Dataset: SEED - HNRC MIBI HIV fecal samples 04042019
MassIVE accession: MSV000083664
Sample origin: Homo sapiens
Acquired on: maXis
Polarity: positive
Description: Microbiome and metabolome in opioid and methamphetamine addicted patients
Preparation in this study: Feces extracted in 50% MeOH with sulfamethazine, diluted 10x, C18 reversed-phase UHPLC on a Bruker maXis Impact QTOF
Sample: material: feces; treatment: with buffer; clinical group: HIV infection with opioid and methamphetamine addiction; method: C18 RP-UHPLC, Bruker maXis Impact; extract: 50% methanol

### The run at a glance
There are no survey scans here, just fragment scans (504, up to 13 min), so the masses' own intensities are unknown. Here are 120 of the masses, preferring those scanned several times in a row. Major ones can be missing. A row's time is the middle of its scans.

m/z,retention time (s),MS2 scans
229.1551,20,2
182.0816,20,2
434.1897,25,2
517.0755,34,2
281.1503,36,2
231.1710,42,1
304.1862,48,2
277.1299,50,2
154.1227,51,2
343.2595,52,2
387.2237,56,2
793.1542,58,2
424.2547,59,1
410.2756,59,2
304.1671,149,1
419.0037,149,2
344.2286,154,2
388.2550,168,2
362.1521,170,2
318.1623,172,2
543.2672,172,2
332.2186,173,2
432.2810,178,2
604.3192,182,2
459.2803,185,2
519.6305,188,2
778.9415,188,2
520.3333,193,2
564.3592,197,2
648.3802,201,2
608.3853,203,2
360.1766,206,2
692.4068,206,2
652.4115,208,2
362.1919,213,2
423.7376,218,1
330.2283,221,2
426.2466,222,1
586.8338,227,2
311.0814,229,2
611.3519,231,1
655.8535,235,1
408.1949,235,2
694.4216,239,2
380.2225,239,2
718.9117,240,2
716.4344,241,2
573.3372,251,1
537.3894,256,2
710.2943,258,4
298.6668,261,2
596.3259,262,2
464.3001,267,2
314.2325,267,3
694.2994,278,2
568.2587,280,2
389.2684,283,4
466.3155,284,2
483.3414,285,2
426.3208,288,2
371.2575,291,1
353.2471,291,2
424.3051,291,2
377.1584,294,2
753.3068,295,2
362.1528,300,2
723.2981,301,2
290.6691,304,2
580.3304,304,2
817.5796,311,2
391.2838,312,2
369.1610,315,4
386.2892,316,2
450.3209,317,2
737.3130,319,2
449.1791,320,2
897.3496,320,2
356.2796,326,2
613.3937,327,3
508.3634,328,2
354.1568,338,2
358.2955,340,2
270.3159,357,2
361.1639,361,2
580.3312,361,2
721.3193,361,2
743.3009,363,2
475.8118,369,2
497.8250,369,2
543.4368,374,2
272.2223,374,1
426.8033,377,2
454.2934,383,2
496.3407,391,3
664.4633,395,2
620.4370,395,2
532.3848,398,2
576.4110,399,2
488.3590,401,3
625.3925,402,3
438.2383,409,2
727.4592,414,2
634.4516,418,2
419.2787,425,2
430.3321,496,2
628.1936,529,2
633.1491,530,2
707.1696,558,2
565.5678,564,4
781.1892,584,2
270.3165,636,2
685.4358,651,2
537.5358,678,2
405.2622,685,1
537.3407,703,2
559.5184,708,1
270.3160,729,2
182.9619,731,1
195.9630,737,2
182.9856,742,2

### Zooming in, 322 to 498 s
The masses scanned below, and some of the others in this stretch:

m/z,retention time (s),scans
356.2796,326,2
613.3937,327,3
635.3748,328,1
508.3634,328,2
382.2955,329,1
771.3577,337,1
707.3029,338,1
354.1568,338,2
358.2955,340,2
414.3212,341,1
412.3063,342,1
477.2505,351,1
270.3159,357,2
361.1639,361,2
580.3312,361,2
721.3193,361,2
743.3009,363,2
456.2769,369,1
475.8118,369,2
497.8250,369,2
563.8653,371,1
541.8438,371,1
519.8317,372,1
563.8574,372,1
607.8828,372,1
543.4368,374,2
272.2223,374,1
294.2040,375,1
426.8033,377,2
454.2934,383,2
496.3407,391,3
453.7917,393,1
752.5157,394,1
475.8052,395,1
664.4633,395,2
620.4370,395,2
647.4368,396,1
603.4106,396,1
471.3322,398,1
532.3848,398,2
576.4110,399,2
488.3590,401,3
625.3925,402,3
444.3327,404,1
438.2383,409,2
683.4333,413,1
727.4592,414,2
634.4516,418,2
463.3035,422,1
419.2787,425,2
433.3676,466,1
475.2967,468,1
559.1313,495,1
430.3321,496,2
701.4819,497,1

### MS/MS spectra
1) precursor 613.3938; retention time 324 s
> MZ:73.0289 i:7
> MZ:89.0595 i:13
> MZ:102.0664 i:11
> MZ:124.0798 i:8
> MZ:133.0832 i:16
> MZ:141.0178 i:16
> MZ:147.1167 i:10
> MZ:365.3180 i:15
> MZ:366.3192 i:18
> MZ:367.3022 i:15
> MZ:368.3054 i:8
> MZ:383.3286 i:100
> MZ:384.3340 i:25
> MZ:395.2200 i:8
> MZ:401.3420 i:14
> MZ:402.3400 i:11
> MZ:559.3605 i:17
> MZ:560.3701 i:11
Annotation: Likely formula C33H56O10 ([M+H]+, ion C33H57O10+). Class: Steroids and steroid derivatives.
Peaks:
- 73.0289 C3H5O2+
- 89.0595 C4H9O2+
- 141.0178 C6H5O4+
- 147.1167 C11H15+
- 383.3286 C27H43O+
- 401.3420 C27H45O2+
- 559.3605 C33H51O7+ (3 H2O lost)
- 560.3701 C33H52O7+•

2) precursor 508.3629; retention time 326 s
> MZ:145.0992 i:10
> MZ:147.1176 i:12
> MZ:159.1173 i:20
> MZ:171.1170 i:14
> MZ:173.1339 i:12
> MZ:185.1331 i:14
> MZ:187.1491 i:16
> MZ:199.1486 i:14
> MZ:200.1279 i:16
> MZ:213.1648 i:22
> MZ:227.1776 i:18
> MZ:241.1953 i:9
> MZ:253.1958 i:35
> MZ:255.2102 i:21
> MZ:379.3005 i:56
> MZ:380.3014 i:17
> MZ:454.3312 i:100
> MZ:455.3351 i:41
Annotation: Likely formula C29H49NO6 ([M+H]+, ion C29H50NO6+). Class: Steroids and steroid derivatives.
Peaks:
- 147.1176 C11H15+
- 159.1173 C12H15+
- 171.1170 C13H15+
- 185.1331 C14H17+
- 187.1491 C14H19+
- 199.1486 C15H19+
- 200.1279 C10H18NO3+
- 213.1648 C16H21+
- 241.1953 C18H25+
- 253.1958 C19H25+
- 255.2102 C19H27+
- 379.3005 C27H39O+
- 454.3312 C29H44NO3+ (3 H2O lost)
Possible structures for C29H49NO6 [M+H]+ (probability):
- CC(CCCC(C)C1CCC2C3C(O)CC4CC(O)CCC4(C)C3CC(O)C12C)C(=O)NCC(=O)O (in silico), p=0.16
- not listed, p=0.84

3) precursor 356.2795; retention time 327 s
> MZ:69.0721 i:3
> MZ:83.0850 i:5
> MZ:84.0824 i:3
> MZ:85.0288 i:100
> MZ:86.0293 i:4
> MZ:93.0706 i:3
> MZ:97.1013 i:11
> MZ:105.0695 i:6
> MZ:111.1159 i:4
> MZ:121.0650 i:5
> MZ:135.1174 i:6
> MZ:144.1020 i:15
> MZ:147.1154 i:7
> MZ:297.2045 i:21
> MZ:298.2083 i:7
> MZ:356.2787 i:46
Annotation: Lipid: CAR 13:1 (C20H37NO4, [M+H]+).
Peaks:
- 83.0850 C6H11+
- 85.0288 C4H5O2+
- 97.1013 C7H13+
- 105.0695 C8H9+
- 121.0650 C8H9O+
- 135.1174 C10H15+
- 144.1020 C7H14NO2+
- 297.2045 C17H29O4+ (C3H9N lost)
- 356.2787 precursor

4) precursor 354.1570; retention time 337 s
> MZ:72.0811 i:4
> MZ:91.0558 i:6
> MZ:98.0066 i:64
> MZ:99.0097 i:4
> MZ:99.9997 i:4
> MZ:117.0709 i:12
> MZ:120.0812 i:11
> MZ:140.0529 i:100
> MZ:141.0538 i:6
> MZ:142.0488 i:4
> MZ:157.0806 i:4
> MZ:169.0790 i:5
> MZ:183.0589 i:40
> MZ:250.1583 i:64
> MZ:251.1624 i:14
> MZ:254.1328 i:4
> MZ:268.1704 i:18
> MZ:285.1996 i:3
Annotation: Fragments with one fitting formula: 120.0812 C8H10N+, 117.0709 C9H9+.

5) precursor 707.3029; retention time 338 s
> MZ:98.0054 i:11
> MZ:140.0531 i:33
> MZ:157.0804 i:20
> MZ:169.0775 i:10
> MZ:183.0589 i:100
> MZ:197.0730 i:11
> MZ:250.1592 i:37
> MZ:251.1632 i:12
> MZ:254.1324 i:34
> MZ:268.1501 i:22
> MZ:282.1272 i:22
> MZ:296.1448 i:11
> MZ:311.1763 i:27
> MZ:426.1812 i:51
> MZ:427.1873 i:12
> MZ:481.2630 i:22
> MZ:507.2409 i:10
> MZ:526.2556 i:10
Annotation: [M+H]+ of C36H46N6O5S2; a weak lead is CC(C)c1nc(CNC(=O)NC(C(=O)NC(Cc2ccccc2)CC(O)C(Cc2ccccc2)NC(=O)OCc2cncs2)C(C)C)cs1 or something close to it. Class: Carboxylic acids and derivatives.
Peaks:
- 98.0054 C4H4NS+
- 140.0531 C7H10NS+
- 157.0804 C7H13N2S+
- 183.0589 C8H11N2OS+
- 254.1324 C12H20N3OS+
Possible structures for C36H46N6O5S2 [M+H]+ (probability):
- CC(C)c1nc(CNC(=O)NC(C(=O)NC(Cc2ccccc2)CC(O)C(Cc2ccccc2)NC(=O)OCc2cncs2)C(C)C)cs1, p=0.40
- CC(C)c1nc(CNC(=O)NC(C(=O)NC(Cc2ccccc2)C(O)CC(Cc2ccccc2)NC(=O)OCc2cncs2)C(C)C)cs1 (in silico), p=0.04
- not listed, p=0.56

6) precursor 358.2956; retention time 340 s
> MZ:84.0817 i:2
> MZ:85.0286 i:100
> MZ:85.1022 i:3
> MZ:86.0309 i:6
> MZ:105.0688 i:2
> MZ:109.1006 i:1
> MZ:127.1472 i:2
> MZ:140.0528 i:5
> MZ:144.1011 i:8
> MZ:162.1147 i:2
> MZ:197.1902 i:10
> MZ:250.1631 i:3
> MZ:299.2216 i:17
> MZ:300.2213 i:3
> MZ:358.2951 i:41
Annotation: Lipid: CAR 13:0 (C20H39NO4, [M+H]+).
Peaks:
- 85.0286 C4H5O2+
- 144.1011 C7H14NO2+
- 197.1902 C13H25O+ (C7H15NO3 lost)
- 299.2216 C17H31O4+ (C3H9N lost)
- 358.2951 precursor

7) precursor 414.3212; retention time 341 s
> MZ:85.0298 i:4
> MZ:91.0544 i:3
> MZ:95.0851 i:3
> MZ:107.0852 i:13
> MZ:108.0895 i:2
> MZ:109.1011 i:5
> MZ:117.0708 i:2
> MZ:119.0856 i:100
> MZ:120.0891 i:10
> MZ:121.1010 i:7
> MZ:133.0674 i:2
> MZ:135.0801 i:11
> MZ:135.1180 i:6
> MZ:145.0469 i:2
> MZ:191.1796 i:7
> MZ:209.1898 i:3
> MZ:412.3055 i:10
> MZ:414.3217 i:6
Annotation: Tentative composition C23H44NO5+.
Peaks:
- 107.0852 C8H11+
- 109.1011 C8H13+
- 119.0856 C9H11+
- 121.1010 C9H13+
- 135.0801 C9H11O+
- 135.1180 C10H15+
- 191.1796 C14H23+
- 414.3217 precursor

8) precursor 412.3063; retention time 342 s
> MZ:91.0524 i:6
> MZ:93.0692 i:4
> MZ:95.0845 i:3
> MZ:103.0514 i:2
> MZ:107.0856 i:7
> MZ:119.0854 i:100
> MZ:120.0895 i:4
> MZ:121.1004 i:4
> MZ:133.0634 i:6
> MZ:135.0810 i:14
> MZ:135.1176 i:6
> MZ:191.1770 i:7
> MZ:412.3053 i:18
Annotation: Tentative composition C23H42NO5+. A better scan would help confirm this.
Peaks:
- 107.0856 C8H11+
- 119.0854 C9H11+
- 121.1004 C9H13+
- 135.0810 C9H11O+
- 135.1176 C10H15+
- 412.3053 precursor

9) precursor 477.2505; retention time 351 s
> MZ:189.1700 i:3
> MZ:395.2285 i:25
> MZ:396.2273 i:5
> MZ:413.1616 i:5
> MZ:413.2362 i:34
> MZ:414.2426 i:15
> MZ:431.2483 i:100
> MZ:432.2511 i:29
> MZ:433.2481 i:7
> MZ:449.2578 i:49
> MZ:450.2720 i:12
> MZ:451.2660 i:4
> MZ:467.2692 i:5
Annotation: Neutral losses: CO to 449.2578, CH2O2 + H2O to 413.2362.

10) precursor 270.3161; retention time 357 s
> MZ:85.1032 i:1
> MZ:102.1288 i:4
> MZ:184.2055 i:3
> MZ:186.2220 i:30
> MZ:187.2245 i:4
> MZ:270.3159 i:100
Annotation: Ion formula C18H40N+; adduct and structure open. Class: Organonitrogen compounds.
Peaks:
- 102.1288 C6H16N+ (C12H24 lost)
- 184.2055 C12H26N+ (C6H14 lost)
- 186.2220 C12H28N+ (C6H12 lost)
- 270.3159 precursor

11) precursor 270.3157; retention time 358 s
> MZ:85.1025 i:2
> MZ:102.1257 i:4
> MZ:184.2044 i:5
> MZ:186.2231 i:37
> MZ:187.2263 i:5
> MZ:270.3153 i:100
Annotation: Ion formula C18H40N+; adduct and structure open. Class: Organonitrogen compounds. A better scan would help confirm this.
Peaks:
- 186.2231 C12H28N+ (C6H12 lost)
- 270.3153 precursor

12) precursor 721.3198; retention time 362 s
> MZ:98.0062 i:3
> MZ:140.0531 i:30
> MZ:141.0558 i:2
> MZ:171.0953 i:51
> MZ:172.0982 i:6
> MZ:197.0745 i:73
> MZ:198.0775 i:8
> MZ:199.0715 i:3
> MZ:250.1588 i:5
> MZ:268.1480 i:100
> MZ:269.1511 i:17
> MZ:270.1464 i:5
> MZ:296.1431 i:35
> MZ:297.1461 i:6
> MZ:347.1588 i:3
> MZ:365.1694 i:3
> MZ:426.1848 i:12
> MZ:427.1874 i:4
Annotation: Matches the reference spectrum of Ritonavir. Formula C37H48N6O5S2, ion [M+H]+, structure CC(C)c1nc(CN(C)C(=O)NC(C(=O)NC(Cc2ccccc2)CC(O)C(Cc2ccccc2)NC(=O)OCc2cncs2)C(C)C)cs1. (Organic acids and derivatives / Carboxylic acids and derivatives).
Peaks:
- 140.0531 C7H10NS+
- 171.0953 C8H15N2S+
- 197.0745 C9H13N2OS+
- 268.1480 C13H22N3OS+

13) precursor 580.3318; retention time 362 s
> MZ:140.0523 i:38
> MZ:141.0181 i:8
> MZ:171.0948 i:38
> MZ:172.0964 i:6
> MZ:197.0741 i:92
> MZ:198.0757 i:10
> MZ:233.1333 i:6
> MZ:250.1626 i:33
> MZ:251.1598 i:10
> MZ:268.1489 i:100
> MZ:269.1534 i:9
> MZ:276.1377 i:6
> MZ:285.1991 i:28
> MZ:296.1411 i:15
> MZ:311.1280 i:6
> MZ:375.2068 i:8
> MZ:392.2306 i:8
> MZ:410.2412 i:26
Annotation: [M+H]+ of C32H45N5O3S; a weak lead is CC(C)c1nc(CN(C)C(=O)NC(C(=O)NC(Cc2ccccc2)CC(O)C(N)Cc2ccccc2)C(C)C)cs1 or something close to it. Class: Carboxylic acids and derivatives.
Peaks:
- 140.0523 C7H10NS+
- 171.0948 C8H15N2S+
- 197.0741 C9H13N2OS+
- 250.1626 C15H24NS+
- 268.1489 C13H22N3OS+
- 285.1991 C15H29N2OS+
- 311.1280 C20H15N4+
- 375.2068 C24H27N2O2+
- 392.2306 C24H30N3O2+ (C8H16N2OS lost)
- 410.2412 C24H32N3O3+ (C8H14N2S lost)
Possible structures for C32H45N5O3S [M+H]+ (probability):
- CC(C)c1nc(CN(C)C(=O)NC(C(=O)NC(Cc2ccccc2)CC(O)C(N)Cc2ccccc2)C(C)C)cs1, p=0.46
- not listed, p=0.54

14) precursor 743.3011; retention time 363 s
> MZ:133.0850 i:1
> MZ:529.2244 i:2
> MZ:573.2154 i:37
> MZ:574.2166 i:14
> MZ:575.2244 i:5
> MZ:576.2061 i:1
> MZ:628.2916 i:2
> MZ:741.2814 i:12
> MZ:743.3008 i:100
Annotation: Elutes with scan 12, and the two masses fit one molecule, C37H48N6O5S2, as [M+H]+ there and [M+Na]+ here. [M+Na]+, C37H48N6O5S2, CC(C)c1nc(CN(C)C(=O)NC(C(=O)NC(Cc2ccccc2)CC(O)C(Cc2ccccc2)NC(=O)OCc2cncs2)C(C)C)cs1, Ritonavir [level 2]. Compound class: Carboxylic acids and derivatives.

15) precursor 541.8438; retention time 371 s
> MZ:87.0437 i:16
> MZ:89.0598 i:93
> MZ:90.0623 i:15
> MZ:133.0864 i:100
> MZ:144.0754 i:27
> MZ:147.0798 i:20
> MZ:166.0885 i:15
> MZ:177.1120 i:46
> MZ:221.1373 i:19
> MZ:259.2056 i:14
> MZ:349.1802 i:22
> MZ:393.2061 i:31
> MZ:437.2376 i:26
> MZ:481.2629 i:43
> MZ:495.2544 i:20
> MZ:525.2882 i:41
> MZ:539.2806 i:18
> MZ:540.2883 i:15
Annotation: Fragments with one fitting formula: 89.0598 C4H9O2+, 87.0437 C4H7O2+. Possible markers: 89.0598 (polyethylene glycol unit).

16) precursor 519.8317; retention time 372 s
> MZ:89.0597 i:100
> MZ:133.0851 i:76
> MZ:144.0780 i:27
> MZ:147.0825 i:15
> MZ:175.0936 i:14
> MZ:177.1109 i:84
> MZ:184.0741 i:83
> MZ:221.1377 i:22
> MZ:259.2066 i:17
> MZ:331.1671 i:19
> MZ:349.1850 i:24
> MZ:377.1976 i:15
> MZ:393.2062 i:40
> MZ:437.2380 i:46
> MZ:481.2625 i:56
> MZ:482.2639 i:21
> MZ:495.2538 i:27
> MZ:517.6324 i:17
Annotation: Fragments with one fitting formula: 89.0597 C4H9O2+. Possible markers: 89.0597 (polyethylene glycol unit).

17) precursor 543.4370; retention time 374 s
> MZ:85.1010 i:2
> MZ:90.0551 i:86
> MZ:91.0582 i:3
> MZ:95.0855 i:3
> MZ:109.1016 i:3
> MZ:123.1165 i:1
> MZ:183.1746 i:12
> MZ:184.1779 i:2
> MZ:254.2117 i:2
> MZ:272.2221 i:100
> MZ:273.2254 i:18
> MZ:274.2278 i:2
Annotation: Ion formula C30H59N2O6+; adduct and structure open. Class: Carboxylic acids and derivatives.
Peaks:
- 90.0551 C3H8NO2+
- 183.1746 C12H23O+
- 272.2221 C15H30NO3+

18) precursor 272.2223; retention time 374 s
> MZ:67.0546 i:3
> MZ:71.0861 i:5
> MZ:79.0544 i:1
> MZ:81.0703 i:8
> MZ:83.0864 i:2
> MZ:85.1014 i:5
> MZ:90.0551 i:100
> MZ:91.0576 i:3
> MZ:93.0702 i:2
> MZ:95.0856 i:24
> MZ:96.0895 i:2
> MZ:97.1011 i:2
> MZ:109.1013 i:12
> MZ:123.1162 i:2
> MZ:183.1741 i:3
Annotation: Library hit: CCCCCCCCCCCC(=O)NC(C)C(=O)O; C15H29NO3; [M+H]+. Ambiguous: N-Dodecanoyl-N-methylglycine fits too.
Peaks:
- 79.0544 C6H7+
- 81.0703 C6H9+ (C9H21NO3 lost)
- 83.0864 C6H11+ (C9H19NO3 lost)
- 85.1014 C6H13+ (C9H17NO3 lost)
- 90.0551 C3H8NO2+ (C12H22O lost)
- 93.0702 C7H9+
- 95.0856 C7H11+ (C8H19NO3 lost)
- 97.1011 C7H13+ (C8H17NO3 lost)
- 109.1013 C8H13+ (C7H17NO3 lost)
- 123.1162 C9H15+ (C6H15NO3 lost)
- 183.1741 C12H23O+ (C3H7NO2 lost)

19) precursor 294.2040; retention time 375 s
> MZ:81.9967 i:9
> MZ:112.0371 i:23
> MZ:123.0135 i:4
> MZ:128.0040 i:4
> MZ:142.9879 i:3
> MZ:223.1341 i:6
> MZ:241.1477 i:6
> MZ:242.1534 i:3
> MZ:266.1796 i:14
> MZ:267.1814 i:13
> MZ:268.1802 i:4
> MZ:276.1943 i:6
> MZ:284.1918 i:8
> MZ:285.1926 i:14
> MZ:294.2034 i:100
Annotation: Comes out with scan 18, and the two masses fit one molecule, C15H29NO3, as [M+H]+ there and [M+Na]+ here. From this scan alone: [M+Na]+ of C15H29NO3; probably N-Dodecanoyl-N-methylglycine, CCCCCCCCCCCC(=O)N(C)CC(=O)O or a near isomer.

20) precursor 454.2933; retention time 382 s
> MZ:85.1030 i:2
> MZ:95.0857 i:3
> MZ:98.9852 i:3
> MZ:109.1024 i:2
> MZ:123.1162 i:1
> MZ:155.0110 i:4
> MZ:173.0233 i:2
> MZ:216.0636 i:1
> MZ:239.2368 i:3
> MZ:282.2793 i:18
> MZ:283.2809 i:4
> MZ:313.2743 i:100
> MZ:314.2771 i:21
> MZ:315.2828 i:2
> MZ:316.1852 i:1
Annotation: lysophosphatidylethanolamine; LPE 16:0; C21H44NO7P; [M+H]+. Branching and the place of the chain on the backbone are not determined.
Peaks:
- 282.2793 C18H36NO+ (C3H9O6P lost)
- 313.2743 C19H37O3+ (C2H8NO4P lost)

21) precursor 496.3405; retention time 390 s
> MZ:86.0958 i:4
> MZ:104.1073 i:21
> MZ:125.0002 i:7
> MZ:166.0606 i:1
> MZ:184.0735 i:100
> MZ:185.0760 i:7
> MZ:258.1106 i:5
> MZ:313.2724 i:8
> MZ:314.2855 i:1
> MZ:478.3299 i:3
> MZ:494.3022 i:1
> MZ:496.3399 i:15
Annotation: lysophosphatidylcholine; LPC 16:0; C24H50NO7P; [M+H]+.
Peaks:
- 86.0958 C5H12N+
- 104.1073 C5H14NO+
- 125.0002 C2H6O4P+
- 184.0735 C5H15NO4P+
- 258.1106 C8H21NO6P+
- 313.2724 C19H37O3+ (C5H14NO4P lost)
- 496.3399 precursor

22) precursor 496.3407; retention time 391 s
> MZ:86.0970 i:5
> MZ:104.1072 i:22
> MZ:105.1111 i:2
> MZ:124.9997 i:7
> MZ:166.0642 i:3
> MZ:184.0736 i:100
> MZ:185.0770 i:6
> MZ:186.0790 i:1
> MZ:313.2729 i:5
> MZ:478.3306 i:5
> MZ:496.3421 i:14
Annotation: Lipid: LPC 16:0 (C24H50NO7P, [M+H]+).
Peaks:
- 86.0970 C5H12N+
- 104.1072 C5H14NO+
- 124.9997 C2H6O4P+
- 184.0736 C5H15NO4P+
- 313.2729 C19H37O3+ (C5H14NO4P lost)
- 478.3306 C24H49NO6P+ (H2O lost)
- 496.3421 precursor

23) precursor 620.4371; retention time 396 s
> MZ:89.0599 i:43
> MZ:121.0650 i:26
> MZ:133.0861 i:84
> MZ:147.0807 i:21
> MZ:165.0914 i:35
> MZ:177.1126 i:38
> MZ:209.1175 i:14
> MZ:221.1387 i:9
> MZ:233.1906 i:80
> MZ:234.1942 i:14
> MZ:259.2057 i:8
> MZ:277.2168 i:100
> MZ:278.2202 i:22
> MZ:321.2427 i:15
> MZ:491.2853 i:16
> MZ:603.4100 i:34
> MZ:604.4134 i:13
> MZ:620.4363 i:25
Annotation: Likely formula C32H58O10 ([M+NH4]+, ion C32H62NO10+). Class: Benzene and substituted derivatives.
Peaks:
- 89.0599 C4H9O2+
- 121.0650 C8H9O+
- 133.0861 C6H13O3+
- 147.0807 C10H11O+
- 165.0914 C10H13O2+
- 177.1126 C8H17O4+
- 209.1175 C12H17O3+
- 221.1387 C10H21O5+
- 233.1906 C16H25O+
- 259.2057 C18H27O+
- 277.2168 C18H29O2+
- 321.2427 C20H33O3+
- 491.2853 C24H43O10+ (C8H19N lost)
- 603.4100 C32H59O10+ (NH3 lost)
- 620.4363 precursor
Possible structures for C32H58O10 [M+NH4]+ (probability):
- Igepal CA, CC(C)(C)CC(C)(C)c1ccc(OCCOCCOCCOCCOCCOCCOCCOCCOCCO)cc1, p=0.44
- CCCCCCCCc1ccc(OCCOCCOCCOCCOCCOCCOCCOCCOCCO)cc1, p=0.14
- not listed, p=0.42

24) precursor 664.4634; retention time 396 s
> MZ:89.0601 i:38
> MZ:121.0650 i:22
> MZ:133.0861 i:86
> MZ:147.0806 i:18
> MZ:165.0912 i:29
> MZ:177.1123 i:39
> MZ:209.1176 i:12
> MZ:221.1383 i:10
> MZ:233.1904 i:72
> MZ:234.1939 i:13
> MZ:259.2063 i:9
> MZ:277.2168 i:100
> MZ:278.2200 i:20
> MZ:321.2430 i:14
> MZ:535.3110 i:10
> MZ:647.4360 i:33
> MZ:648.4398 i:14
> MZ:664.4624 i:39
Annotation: Likely formula C34H62O11 ([M+NH4]+, ion C34H66NO11+).
Peaks:
- 89.0601 C4H9O2+
- 121.0650 C8H9O+
- 133.0861 C6H13O3+
- 147.0806 C10H11O+
- 165.0912 C10H13O2+
- 177.1123 C8H17O4+
- 209.1176 C12H17O3+
- 221.1383 C10H21O5+
- 233.1904 C16H25O+
- 259.2063 C18H27O+
- 277.2168 C18H29O2+
- 321.2430 C20H33O3+
- 535.3110 C26H47O11+ (C8H19N lost)
- 647.4360 C34H63O11+ (NH3 lost)
- 664.4624 precursor
Possible structures for C34H62O11 [M+NH4]+ (probability):
- Oxtoxynol-10, CC(C)(C)CC(C)(C)c1ccc(OCCOCCOCCOCCOCCOCCOCCOCCOCCOCCO)cc1, p=0.47
- CCCCCCCCc1ccc(OCCOCCOCCOCCOCCOCCOCCOCCOCCOCCO)cc1, p=0.09
- CCCCCC(C)(C)c1ccc(OCCOCCOCCOCCOCCOCCOCCOCCOCCOCCO)cc1, p=0.03
- not listed, p=0.41

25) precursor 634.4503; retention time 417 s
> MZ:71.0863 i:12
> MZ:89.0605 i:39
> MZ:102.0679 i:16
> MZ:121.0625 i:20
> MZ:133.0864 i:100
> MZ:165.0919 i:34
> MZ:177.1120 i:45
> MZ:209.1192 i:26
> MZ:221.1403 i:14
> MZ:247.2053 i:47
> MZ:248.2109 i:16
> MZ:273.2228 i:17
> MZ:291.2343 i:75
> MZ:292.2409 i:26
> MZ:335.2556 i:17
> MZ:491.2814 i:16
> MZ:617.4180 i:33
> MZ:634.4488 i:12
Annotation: Ion formula C33H64NO10+; adduct and structure open. Class: Phenol ethers.
Peaks:
- 71.0863 C5H11+
- 89.0605 C4H9O2+
- 133.0864 C6H13O3+
- 165.0919 C10H13O2+
- 177.1120 C8H17O4+
- 209.1192 C15H15N+•
- 221.1403 C13H19NO2+•
- 247.2053 C17H27O+
- 273.2228 C19H29O+
- 292.2409 C19H32O2+•
- 634.4488 precursor

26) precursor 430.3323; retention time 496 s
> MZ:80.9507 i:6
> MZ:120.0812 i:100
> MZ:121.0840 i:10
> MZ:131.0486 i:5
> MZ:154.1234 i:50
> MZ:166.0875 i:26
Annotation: Likely formula C27H43NO3 ([M+H]+, ion C27H44NO3+). Class: Carboxylic acids and derivatives.
Peaks:
- 120.0812 C8H10N+
- 131.0486 C9H7O+
- 154.1234 C9H16NO+
- 166.0875 C9H12NO2+

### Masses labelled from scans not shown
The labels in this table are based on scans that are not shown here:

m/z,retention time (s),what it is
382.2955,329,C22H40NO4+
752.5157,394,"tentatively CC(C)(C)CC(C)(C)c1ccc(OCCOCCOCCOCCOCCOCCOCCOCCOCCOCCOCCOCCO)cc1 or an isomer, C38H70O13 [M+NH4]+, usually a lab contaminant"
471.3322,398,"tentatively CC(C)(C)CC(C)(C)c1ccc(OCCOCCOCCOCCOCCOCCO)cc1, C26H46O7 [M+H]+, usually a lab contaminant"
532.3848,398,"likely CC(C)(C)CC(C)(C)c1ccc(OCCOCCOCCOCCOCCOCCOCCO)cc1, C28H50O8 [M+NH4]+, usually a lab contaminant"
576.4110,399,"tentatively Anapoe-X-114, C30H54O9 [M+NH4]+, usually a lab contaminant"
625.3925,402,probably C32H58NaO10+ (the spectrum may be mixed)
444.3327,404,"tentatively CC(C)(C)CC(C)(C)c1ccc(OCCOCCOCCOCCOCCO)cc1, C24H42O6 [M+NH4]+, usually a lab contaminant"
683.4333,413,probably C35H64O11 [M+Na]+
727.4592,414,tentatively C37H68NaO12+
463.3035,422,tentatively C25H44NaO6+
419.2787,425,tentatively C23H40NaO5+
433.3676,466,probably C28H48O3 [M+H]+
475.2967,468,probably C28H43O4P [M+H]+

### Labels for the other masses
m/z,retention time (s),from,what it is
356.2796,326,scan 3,"CAR 13:1, C20H37NO4 [M+H]+"
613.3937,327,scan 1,probably C33H56O10 [M+H]+
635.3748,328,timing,probably [M+Na]+ of the molecule that gives 613.3937 (C33H56O10)
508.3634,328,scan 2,probably C29H49NO6 [M+H]+
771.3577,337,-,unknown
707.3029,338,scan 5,"tentatively CC(C)c1nc(CNC(=O)NC(C(=O)NC(Cc2ccccc2)CC(O)C(Cc2ccccc2)NC(=O)OCc2cncs2)C(C)C)cs1 or an isomer, C36H46N6O5S2 [M+H]+"
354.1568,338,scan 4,unknown
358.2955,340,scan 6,"CAR 13:0, C20H39NO4 [M+H]+"
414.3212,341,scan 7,tentatively C23H44NO5+
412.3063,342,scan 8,tentatively C23H42NO5+
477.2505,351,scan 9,unknown
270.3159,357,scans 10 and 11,C18H40N+
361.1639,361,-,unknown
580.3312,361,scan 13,"tentatively CC(C)c1nc(CN(C)C(=O)NC(C(=O)NC(Cc2ccccc2)CC(O)C(N)Cc2ccccc2)C(C)C)cs1 or an isomer, C32H45N5O3S [M+H]+"
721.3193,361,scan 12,"putatively Ritonavir, C37H48N6O5S2 [M+H]+"
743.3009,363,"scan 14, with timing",probably [M+Na]+ of the molecule that gives 721.3193 (putatively Ritonavir)
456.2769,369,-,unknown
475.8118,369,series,"probably a PEG-type polymer or detergent, in a series with steps of C2H4O"
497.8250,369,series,"probably a PEG-type polymer or detergent, in a series with steps of C2H4O"
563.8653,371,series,"probably a PEG-type polymer or detergent, in a series with steps of C2H4O"
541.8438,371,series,"probably a PEG-type polymer or detergent, in a series with steps of C2H4O"
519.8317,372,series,"probably a PEG-type polymer or detergent, in a series with steps of C2H4O"
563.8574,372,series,"probably a PEG-type polymer or detergent, in a series with steps of C2H4O"
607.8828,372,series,"probably a PEG-type polymer or detergent, in a series with steps of C2H4O"
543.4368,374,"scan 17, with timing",probably [2M+H]+ of the molecule that gives 272.2223 (putatively CCCCCCCCCCCC(=O)NC(C)C(=O)O or an isomer)
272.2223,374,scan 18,"putatively CCCCCCCCCCCC(=O)NC(C)C(=O)O or an isomer, C15H29NO3 [M+H]+"
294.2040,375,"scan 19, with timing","likely N-Dodecanoyl-N-methylglycine or an isomer, C15H29NO3 [M+Na]+, usually a lab contaminant, though it may just be [M+Na]+ of the molecule that gives 272.2223 (putatively CCCCCCCCCCCC(=O)NC(C)C(=O)O or an isomer)"
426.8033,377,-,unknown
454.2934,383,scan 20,"LPE 16:0, C21H44NO7P [M+H]+"
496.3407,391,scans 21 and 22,"LPC 16:0, C24H50NO7P [M+H]+"
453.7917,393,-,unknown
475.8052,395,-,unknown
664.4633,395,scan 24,"probably C34H62O11 [M+NH4]+, in a PEG-type series, so probably a contaminant"
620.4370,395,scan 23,"probably C32H58O10 [M+NH4]+, in a PEG-type series, so probably a contaminant"
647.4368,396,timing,"probably [M+H]+ of the molecule that gives 664.4633 (C34H62O11), in a PEG-type series, so probably a contaminant"
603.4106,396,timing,"probably [M+H]+ of the molecule that gives 620.4370 (C32H58O10), in a PEG-type series, so probably a contaminant"
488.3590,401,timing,"probably [M+NH4]+ of the molecule that gives 471.3322 (C26H46O7), usually a lab contaminant"
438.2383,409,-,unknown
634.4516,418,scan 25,C33H64NO10+
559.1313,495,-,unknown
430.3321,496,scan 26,probably C27H43NO3 [M+H]+
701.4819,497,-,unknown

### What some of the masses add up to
- At 327 s, 2 masses probably come from one molecule, C33H56O10: 613.3937 [M+H]+ and 635.3748 [M+Na]+.
- At 361 s, 2 masses probably come from one molecule, putatively Ritonavir (C37H48N6O5S2): 721.3193 [M+H]+ and 743.3009 [M+Na]+.
- At 374 s, 2 masses probably come from one molecule, putatively CCCCCCCCCCCC(=O)NC(C)C(=O)O or an isomer (C15H29NO3): 272.2223 [M+H]+ and 543.4368 [2M+H]+.
- At 395 s, 2 masses probably come from one molecule, C34H62O11, in a PEG-type series, so probably a contaminant: 664.4633 [M+NH4]+ and 647.4368 [M+H]+.
- At 395 s, 2 masses probably come from one molecule, C32H58O10, in a PEG-type series, so probably a contaminant: 620.4370 [M+NH4]+ and 603.4106 [M+H]+.
- At 398 s, 2 masses probably come from one molecule, tentatively CC(C)(C)CC(C)(C)c1ccc(OCCOCCOCCOCCOCCOCCO)cc1 (C26H46O7), usually a lab contaminant: 471.3322 [M+H]+ and 488.3590 [M+NH4]+.